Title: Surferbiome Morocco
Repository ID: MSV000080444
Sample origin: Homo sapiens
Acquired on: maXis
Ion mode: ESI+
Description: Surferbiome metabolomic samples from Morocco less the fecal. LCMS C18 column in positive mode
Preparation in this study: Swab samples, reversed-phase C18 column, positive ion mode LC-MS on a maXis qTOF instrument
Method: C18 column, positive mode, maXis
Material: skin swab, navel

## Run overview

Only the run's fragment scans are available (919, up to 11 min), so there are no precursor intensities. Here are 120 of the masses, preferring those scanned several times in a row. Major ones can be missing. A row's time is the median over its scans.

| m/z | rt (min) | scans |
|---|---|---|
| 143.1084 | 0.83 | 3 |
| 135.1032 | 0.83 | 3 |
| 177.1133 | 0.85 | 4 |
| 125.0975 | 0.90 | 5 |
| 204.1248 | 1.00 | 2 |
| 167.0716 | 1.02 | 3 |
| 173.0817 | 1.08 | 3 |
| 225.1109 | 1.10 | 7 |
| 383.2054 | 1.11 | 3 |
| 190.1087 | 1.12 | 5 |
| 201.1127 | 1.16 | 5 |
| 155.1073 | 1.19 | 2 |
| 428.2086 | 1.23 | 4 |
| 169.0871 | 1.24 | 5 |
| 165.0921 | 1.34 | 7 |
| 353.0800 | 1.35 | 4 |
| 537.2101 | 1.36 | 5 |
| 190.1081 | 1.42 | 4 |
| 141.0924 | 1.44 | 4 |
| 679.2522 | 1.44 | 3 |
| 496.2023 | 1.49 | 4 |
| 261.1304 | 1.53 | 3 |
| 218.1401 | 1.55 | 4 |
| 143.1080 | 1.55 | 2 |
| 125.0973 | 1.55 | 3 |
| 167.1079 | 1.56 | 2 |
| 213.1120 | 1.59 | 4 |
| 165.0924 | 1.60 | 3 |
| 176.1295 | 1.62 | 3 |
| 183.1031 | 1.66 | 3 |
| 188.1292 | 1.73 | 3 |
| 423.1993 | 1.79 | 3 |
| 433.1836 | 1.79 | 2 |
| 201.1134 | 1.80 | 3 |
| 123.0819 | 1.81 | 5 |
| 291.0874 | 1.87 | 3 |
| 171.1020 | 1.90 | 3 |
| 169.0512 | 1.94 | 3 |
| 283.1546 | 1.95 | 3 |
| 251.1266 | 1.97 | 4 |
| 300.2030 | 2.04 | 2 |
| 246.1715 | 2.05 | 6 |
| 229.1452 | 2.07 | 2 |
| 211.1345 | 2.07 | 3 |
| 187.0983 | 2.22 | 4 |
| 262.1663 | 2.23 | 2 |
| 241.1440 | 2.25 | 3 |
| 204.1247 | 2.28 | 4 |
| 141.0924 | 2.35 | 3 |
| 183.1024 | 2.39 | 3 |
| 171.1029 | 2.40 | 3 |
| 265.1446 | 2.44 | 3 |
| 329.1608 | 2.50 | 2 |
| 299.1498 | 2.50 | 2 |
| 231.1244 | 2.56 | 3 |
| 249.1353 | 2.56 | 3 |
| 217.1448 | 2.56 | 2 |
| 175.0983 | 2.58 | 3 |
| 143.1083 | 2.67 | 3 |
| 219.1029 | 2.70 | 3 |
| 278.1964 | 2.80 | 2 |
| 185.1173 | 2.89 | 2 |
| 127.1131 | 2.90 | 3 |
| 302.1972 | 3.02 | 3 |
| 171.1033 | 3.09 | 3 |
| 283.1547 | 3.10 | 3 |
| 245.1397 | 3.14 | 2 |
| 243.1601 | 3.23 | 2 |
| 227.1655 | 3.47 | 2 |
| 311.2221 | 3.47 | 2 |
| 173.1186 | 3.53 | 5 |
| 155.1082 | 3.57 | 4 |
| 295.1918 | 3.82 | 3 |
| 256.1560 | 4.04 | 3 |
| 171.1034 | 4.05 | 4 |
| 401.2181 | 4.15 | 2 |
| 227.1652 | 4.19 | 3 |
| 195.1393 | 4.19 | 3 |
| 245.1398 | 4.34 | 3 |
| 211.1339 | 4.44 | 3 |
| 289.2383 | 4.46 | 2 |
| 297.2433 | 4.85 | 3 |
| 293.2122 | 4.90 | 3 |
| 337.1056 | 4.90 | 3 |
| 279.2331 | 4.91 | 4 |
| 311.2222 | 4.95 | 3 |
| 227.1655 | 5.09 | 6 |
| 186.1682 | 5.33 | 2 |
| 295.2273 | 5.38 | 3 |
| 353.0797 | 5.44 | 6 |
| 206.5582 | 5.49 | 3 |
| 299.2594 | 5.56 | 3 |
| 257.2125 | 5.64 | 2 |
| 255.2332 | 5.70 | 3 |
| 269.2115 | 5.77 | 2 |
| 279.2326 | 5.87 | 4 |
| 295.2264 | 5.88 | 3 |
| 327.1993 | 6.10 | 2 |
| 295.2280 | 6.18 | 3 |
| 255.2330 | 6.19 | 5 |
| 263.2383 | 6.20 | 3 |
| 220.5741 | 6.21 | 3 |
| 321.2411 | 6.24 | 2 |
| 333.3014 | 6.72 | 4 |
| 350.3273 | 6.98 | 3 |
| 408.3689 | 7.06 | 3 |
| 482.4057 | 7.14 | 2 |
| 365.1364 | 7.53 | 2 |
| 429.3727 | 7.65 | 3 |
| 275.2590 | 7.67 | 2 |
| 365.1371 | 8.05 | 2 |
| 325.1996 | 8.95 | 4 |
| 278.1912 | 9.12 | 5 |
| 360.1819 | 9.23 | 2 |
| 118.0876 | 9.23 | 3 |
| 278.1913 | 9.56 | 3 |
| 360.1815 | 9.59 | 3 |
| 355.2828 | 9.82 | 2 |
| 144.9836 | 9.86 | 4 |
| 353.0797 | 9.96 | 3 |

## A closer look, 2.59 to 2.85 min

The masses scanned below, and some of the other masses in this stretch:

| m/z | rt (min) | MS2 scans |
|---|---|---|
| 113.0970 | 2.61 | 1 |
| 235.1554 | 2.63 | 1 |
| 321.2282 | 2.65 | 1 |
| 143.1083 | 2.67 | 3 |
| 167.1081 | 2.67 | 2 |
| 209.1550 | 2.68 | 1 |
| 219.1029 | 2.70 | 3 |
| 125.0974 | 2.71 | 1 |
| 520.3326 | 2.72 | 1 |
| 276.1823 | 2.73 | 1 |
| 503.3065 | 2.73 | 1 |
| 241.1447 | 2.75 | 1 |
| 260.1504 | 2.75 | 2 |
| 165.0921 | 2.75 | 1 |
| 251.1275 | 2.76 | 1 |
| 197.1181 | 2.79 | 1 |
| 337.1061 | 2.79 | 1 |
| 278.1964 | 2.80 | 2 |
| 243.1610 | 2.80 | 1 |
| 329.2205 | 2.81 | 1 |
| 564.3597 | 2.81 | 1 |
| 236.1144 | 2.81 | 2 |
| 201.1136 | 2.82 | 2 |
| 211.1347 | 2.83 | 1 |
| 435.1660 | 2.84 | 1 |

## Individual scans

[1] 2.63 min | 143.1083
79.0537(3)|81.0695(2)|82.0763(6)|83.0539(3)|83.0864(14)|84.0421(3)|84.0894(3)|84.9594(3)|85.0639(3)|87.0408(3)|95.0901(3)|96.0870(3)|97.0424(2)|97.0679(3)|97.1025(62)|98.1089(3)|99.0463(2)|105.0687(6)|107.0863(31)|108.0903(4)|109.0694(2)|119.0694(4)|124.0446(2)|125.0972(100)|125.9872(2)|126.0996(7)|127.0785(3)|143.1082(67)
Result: Ion C8H15O2+, likely [M+H]+ of C8H14O2; structure open. (p = 0.96). Class: Lactones.
Possible structures for C8H14O2 [M+H]+ (probability):
CCCC1CCCC(=O)O1 0.10
gamma-Octanolactone, CCCCC1CCC(=O)O1 0.10
not listed 0.80
Assigned peaks:
83.0864 = C6H11+
97.1025 = C7H13+
107.0863 = C8H11+
125.0972 = C8H13O+
143.1082 = precursor

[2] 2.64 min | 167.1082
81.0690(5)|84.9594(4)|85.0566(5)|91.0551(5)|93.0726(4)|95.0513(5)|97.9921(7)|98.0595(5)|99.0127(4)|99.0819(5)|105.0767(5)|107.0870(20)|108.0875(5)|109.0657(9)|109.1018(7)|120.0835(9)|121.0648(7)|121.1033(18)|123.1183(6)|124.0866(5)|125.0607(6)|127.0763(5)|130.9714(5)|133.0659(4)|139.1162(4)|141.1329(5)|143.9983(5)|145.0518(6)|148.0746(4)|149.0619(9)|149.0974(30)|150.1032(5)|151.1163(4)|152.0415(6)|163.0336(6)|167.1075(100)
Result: Ion formula C10H15O2+; adduct and structure open. (p = 1.00).
Possible structures for C10H14O2 [M+H]+ (probability):
Camphorquinone, CC12CCC(C(=O)C1=O)C2(C)C 0.23
Nepetalactone, CC1=COC(=O)C2C(C)CCC12 0.13
3,3-dimethyl-2-oxobicyclo[2.2.1]heptane-1-carbaldehyde, CC1(C)C(=O)C2(C=O)CCC1C2 0.10
not listed 0.54
Assigned peaks:
81.0690 = C6H9+
91.0551 = C7H7+
95.0513 = C6H7O+
99.0819 = C6H11O+
107.0870 = C8H11+
109.0657 = C7H9O+
109.1018 = C8H13+
121.0648 = C8H9O+
121.1033 = C9H13+
123.1183 = C9H15+
125.0607 = C7H9O2+
127.0763 = C7H11O2+
133.0659 = C9H9O+
149.0974 = C10H13O+
167.1075 = precursor

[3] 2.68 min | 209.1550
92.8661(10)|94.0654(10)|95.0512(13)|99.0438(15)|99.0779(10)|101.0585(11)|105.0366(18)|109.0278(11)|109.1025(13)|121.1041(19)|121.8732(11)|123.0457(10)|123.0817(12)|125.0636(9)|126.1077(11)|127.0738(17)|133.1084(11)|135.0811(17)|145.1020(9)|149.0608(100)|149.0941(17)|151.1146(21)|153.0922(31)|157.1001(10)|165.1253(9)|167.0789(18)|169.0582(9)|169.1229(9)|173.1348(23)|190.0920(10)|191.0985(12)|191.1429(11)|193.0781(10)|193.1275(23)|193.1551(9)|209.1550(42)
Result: Best ion formula, uncertain: C13H21O2+.

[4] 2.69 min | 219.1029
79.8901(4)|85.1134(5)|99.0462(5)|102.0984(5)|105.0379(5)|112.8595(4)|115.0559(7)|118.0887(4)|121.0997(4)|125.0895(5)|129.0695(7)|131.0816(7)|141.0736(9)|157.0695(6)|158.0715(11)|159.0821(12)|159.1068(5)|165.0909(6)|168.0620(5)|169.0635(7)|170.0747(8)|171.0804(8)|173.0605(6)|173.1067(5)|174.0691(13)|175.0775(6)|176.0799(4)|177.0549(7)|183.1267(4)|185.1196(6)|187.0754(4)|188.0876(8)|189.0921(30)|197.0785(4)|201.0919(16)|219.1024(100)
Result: Ion formula C13H15O3+; adduct and structure open. (p = 0.99).
Assigned peaks:
99.0462 = C5H7O2+
115.0559 = C9H7+
129.0695 = C10H9+
159.0821 = C11H11O+
165.0909 = C10H13O2+
171.0804 = C12H11O+
173.0605 = C11H9O2+
175.0775 = C11H11O2+
177.0549 = C10H9O3+
187.0754 = C12H11O2+
189.0921 = C12H13O2+
201.0919 = C13H13O2+
219.1024 = precursor

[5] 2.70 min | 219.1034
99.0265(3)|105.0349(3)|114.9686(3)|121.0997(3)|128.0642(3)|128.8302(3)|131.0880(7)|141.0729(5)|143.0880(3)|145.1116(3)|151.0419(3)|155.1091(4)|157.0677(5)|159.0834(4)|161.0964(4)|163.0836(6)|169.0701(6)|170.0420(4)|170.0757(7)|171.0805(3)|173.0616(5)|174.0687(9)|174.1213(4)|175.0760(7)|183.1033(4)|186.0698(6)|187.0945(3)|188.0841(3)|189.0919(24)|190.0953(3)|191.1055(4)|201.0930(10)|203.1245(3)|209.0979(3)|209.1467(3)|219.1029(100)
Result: Ion formula C13H15O3+; adduct and structure open. (p = 0.99).
Assigned peaks:
105.0349 = C7H5O+
131.0880 = C10H11+
143.0880 = C11H11+
151.0419 = C8H7O3+
157.0677 = C11H9O+
159.0834 = C11H11O+
161.0964 = C11H13O+
173.0616 = C11H9O2+
175.0760 = C11H11O2+
189.0919 = C12H13O2+
201.0930 = C13H13O2+
219.1029 = precursor

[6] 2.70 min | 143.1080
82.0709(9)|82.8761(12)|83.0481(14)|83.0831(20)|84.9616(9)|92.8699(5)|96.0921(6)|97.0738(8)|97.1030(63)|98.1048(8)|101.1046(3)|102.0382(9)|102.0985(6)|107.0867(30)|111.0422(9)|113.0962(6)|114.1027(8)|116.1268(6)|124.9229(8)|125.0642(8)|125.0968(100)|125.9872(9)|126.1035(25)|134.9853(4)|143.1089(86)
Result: Ion C8H15O2+, likely [M+H]+ of C8H14O2; structure open. (p = 0.92). Class: Lactones. This scan alone may not settle the call.
Possible structures for C8H14O2 [M+H]+ (probability):
CCCC1CCCC(=O)O1 0.34
gamma-Octanolactone, CCCCC1CCC(=O)O1 0.11
not listed 0.55
Assigned peaks:
97.1030 = C7H13+
107.0867 = C8H11+
113.0962 = C7H13O+
125.0968 = C8H13O+
143.1089 = precursor

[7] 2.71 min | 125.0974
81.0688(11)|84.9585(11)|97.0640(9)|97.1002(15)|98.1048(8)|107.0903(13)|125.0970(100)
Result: Elutes with scan 1, and the two masses fit one molecule, C8H14O2, as [M+H]+ there and [M+H-H2O]+ here. So this ion is probably C8H13O+.

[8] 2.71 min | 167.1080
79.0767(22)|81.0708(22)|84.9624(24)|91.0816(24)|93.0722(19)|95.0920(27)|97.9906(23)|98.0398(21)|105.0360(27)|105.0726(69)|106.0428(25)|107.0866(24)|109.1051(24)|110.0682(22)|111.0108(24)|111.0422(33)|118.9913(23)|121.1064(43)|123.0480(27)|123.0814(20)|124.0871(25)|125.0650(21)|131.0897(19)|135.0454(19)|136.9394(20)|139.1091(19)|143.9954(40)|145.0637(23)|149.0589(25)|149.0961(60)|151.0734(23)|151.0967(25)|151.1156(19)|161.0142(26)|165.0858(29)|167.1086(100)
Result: Ion formula C10H15O2+; adduct and structure open.

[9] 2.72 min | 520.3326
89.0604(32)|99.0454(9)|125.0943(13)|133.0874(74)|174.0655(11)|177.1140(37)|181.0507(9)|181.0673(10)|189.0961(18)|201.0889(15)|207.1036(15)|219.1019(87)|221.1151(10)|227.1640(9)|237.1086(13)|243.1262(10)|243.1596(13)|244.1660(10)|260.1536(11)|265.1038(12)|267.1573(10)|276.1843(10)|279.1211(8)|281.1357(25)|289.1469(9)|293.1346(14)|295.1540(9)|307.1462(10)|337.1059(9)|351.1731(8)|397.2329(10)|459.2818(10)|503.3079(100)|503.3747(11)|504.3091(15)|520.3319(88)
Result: [M+NH4]+ of C22H46O12; a weak lead is undecaethylene glycol, OCCOCCOCCOCCOCCOCCOCCOCCOCCOCCOCCO or something close to it. (p = 0.57).
Possible structures for C22H46O12 [M+NH4]+ (probability):
undecaethylene glycol, OCCOCCOCCOCCOCCOCCOCCOCCOCCOCCOCCO 0.43
not listed 0.57
Assigned peaks:
89.0604 = C4H9O2+
99.0454 = C5H7O2+
133.0874 = C6H13O3+
177.1140 = C8H17O4+
181.0507 = C9H9O4+
181.0673 = C13H9O+
207.1036 = C12H15O3+
219.1019 = C13H15O3+
227.1640 = C13H23O3+
243.1262 = C12H19O5+
243.1596 = C13H23O4+
260.1536 = C12H22NO5+
276.1843 = C13H26NO5+
459.2818 = C20H43O11+
503.3079 = C22H47O12+
520.3319 = precursor

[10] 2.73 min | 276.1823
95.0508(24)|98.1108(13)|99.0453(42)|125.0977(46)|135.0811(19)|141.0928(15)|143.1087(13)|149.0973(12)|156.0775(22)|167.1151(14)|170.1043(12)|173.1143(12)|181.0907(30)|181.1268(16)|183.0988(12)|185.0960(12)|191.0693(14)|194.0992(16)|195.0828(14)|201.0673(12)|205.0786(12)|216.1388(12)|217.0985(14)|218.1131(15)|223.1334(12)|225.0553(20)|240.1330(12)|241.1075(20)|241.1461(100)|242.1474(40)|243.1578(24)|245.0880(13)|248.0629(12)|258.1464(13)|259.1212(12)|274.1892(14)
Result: Best ion formula, uncertain: C13H26NO5+. This spectrum alone may not be enough to confirm it.

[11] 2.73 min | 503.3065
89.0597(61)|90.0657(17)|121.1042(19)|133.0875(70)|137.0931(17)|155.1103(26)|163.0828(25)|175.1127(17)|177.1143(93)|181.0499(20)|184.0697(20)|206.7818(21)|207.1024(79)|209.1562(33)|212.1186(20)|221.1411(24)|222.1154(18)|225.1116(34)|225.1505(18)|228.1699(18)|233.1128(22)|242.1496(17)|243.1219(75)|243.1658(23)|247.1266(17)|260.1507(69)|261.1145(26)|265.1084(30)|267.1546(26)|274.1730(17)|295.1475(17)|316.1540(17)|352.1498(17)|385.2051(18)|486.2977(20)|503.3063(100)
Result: Elutes with scan 9, and the two masses fit one molecule, C22H46O12, as [M+NH4]+ there and [M+H]+ here. Likely undecaethylene glycol, OCCOCCOCCOCCOCCOCCOCCOCCOCCOCCOCCO (C22H46O12, [M+H]+).

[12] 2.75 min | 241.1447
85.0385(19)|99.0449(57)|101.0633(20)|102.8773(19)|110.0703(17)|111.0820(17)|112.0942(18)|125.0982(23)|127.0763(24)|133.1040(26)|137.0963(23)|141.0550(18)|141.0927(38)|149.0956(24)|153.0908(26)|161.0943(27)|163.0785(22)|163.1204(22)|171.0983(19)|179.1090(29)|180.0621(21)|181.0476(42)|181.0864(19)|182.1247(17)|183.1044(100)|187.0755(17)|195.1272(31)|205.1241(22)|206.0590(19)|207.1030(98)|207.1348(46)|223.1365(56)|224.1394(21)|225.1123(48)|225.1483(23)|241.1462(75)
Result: Best ion formula, uncertain: C13H21O4+. (p = 0.54).
Assigned peaks:
99.0449 = C5H7O2+
111.0820 = C7H11O+
125.0982 = C8H13O+
127.0763 = C7H11O2+
133.1040 = C10H13+
137.0963 = C9H13O+
141.0550 = C7H9O3+
141.0927 = C8H13O2+
153.0908 = C9H13O2+
163.0785 = C10H11O2+
179.1090 = C11H15O2+
181.0864 = C10H13O3+
183.1044 = C10H15O3+
205.1241 = C13H17O2+
207.1030 = C12H15O3+
223.1365 = C13H19O3+
225.1123 = C12H17O4+
241.1462 = precursor

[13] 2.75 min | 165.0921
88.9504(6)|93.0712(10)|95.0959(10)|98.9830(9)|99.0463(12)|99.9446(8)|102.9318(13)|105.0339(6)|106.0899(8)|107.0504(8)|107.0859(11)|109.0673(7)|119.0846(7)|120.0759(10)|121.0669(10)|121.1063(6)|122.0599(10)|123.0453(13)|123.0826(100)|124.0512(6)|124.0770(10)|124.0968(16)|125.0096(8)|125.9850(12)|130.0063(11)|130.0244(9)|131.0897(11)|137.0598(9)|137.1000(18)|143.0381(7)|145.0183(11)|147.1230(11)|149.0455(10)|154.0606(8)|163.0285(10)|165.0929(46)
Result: Ion formula C10H13O2+; adduct and structure open. (p = 0.96).
Assigned peaks:
93.0712 = C7H9+
99.0463 = C5H7O2+
105.0339 = C7H5O+
107.0504 = C7H7O+
107.0859 = C8H11+
109.0673 = C7H9O+
121.0669 = C8H9O+
123.0453 = C7H7O2+
123.0826 = C8H11O+
137.0598 = C8H9O2+
165.0929 = precursor

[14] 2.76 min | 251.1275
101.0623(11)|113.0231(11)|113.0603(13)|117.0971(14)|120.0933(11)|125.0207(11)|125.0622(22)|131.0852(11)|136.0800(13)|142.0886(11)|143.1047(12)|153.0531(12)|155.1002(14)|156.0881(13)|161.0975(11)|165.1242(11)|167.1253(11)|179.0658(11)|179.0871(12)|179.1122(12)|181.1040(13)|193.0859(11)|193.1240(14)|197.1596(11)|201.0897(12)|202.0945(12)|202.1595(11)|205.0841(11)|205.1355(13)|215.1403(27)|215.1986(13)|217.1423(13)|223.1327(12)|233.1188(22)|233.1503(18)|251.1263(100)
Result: Best ion formula, uncertain: C12H20NaO4+. This spectrum alone may not be enough to confirm it.

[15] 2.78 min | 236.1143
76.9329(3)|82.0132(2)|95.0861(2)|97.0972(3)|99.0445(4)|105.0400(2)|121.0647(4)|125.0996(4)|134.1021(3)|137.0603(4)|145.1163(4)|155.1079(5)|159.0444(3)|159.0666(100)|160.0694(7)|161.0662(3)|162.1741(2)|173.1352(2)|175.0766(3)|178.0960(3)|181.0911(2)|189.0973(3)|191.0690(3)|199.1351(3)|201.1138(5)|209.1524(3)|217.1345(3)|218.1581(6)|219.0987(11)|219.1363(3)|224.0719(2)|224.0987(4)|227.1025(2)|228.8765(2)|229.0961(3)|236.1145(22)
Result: Tentative formulas, best first: C9H18NO6+, score 0.11.

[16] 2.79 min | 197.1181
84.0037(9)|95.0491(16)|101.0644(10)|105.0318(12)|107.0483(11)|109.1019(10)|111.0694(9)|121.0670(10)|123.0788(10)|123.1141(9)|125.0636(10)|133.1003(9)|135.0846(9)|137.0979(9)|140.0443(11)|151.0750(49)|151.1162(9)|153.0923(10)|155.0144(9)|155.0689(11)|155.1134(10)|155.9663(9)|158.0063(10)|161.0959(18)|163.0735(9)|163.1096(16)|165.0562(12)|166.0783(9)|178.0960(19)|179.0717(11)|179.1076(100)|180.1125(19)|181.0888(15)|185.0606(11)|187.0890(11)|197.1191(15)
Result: Ion formula C11H17O3+; adduct and structure open. (p = 0.98).
Possible structures for C11H16O3 [M+H]+ (probability):
Loliolide, CC1(C)CC(O)CC2(C)OC(=O)C=C12 0.10
not listed 0.90
Assigned peaks:
95.0491 = C6H7O+
109.1019 = C8H13+
121.0670 = C8H9O+
137.0979 = C9H13O+
151.0750 = C9H11O2+
153.0923 = C9H13O2+
161.0959 = C11H13O+
179.1076 = C11H15O2+
181.0888 = C10H13O3+
197.1191 = precursor

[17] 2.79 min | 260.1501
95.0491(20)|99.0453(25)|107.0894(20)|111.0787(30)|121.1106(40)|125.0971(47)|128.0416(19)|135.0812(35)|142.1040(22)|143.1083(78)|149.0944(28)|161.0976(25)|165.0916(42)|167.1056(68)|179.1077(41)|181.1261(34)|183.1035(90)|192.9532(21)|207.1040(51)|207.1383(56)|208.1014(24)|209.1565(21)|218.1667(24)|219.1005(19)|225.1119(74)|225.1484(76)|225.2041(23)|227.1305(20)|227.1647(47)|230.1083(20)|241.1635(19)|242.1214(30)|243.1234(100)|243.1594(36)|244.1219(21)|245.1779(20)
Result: Best ion formula, uncertain: C12H22NO5+.

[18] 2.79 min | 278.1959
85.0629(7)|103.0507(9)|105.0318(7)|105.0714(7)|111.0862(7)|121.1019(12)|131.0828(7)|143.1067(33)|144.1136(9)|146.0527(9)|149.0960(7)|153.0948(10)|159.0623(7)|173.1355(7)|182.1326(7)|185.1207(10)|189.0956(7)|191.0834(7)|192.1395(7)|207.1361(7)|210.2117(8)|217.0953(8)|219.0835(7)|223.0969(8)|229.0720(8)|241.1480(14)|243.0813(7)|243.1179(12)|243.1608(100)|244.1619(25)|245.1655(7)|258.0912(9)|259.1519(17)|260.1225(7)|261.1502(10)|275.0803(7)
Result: Neutral losses: H2O + NH3 to 243.1608. Low-mass fragments fit 105.0714 C8H9+.

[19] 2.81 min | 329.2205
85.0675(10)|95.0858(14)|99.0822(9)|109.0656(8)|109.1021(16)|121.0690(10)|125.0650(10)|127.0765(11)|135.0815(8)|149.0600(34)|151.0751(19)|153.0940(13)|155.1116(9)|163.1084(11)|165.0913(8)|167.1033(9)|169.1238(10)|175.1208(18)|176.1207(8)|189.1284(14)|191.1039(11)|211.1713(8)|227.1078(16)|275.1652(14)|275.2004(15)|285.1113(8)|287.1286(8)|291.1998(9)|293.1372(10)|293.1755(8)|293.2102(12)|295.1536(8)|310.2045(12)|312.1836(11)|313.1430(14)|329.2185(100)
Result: Ion C15H29N4O4+, likely [M+H]+ of C15H28N4O4; structure open. (p = 0.92). Class: Carboxylic acids and derivatives. This scan alone may not settle the call.
Possible structures for C15H28N4O4 [M+H]+ (probability):
CCCCCC(=O)CCC(=O)NC(CCCNC(=N)N)C(=O)O (in silico) 0.10
CC(C)CCC(=O)CCC(=O)NC(CCCNC(=N)N)C(=O)O (in silico) 0.03
not listed 0.87
Assigned peaks:
95.0858 = C7H11+
99.0822 = C6H11O+
109.0656 = C7H9O+
109.1021 = C8H13+
127.0765 = C7H11O2+
135.0815 = C9H11O+
149.0600 = C9H9O2+
153.0940 = C9H13O2+
163.1084 = C6H15N2O3+
165.0913 = C10H13O2+
167.1033 = C5H15N2O4+
169.1238 = C10H17O2+
175.1208 = C6H15N4O2+
176.1207 = C10H14N3+
189.1284 = C13H17O+
191.1039 = C7H15N2O4+
211.1713 = C13H23O2+
275.2004 = C13H27N2O4+
329.2185 = precursor

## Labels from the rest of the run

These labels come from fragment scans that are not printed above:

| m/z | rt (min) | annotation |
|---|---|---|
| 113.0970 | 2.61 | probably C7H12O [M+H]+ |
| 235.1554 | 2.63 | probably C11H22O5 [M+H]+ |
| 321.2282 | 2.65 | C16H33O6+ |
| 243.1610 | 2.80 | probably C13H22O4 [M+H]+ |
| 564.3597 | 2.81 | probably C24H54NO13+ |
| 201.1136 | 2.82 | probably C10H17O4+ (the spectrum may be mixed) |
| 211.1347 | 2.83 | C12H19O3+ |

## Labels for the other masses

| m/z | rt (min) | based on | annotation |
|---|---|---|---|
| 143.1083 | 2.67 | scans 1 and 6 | probably C8H14O2 [M+H]+ |
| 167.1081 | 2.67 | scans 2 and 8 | C10H15O2+ |
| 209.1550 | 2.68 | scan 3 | tentatively C13H21O2+ |
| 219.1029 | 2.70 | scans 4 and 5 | C13H15O3+ |
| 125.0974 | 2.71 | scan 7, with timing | probably [M+H-H2O]+ of the molecule that gives 143.1083 (C8H14O2) |
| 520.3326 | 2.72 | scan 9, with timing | probably [M+NH4]+ of the molecule that gives 503.3065 (likely undecaethylene glycol), usually a lab contaminant |
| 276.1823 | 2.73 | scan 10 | tentatively C13H26NO5+ |
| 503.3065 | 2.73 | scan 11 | likely undecaethylene glycol, C22H46O12 [M+H]+, usually a lab contaminant |
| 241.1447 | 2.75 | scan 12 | tentatively C13H21O4+ |
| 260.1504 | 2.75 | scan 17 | tentatively C12H22NO5+ |
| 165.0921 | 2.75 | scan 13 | C10H13O2+ |
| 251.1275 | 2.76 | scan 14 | tentatively C12H20NaO4+ |
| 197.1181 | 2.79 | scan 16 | C11H17O3+ |
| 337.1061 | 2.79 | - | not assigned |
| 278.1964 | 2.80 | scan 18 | not assigned |
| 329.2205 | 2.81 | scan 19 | probably C15H28N4O4 [M+H]+ |
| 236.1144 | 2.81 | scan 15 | not assigned |
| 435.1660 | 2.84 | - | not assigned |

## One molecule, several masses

- At 2.67 min, 2 masses probably come from one molecule, C8H14O2: 143.1083 [M+H]+ and 125.0974 [M+H-H2O]+.
- At 2.73 min, 2 masses probably come from one molecule, likely undecaethylene glycol (C22H46O12), usually a lab contaminant: 503.3065 [M+H]+ and 520.3326 [M+NH4]+.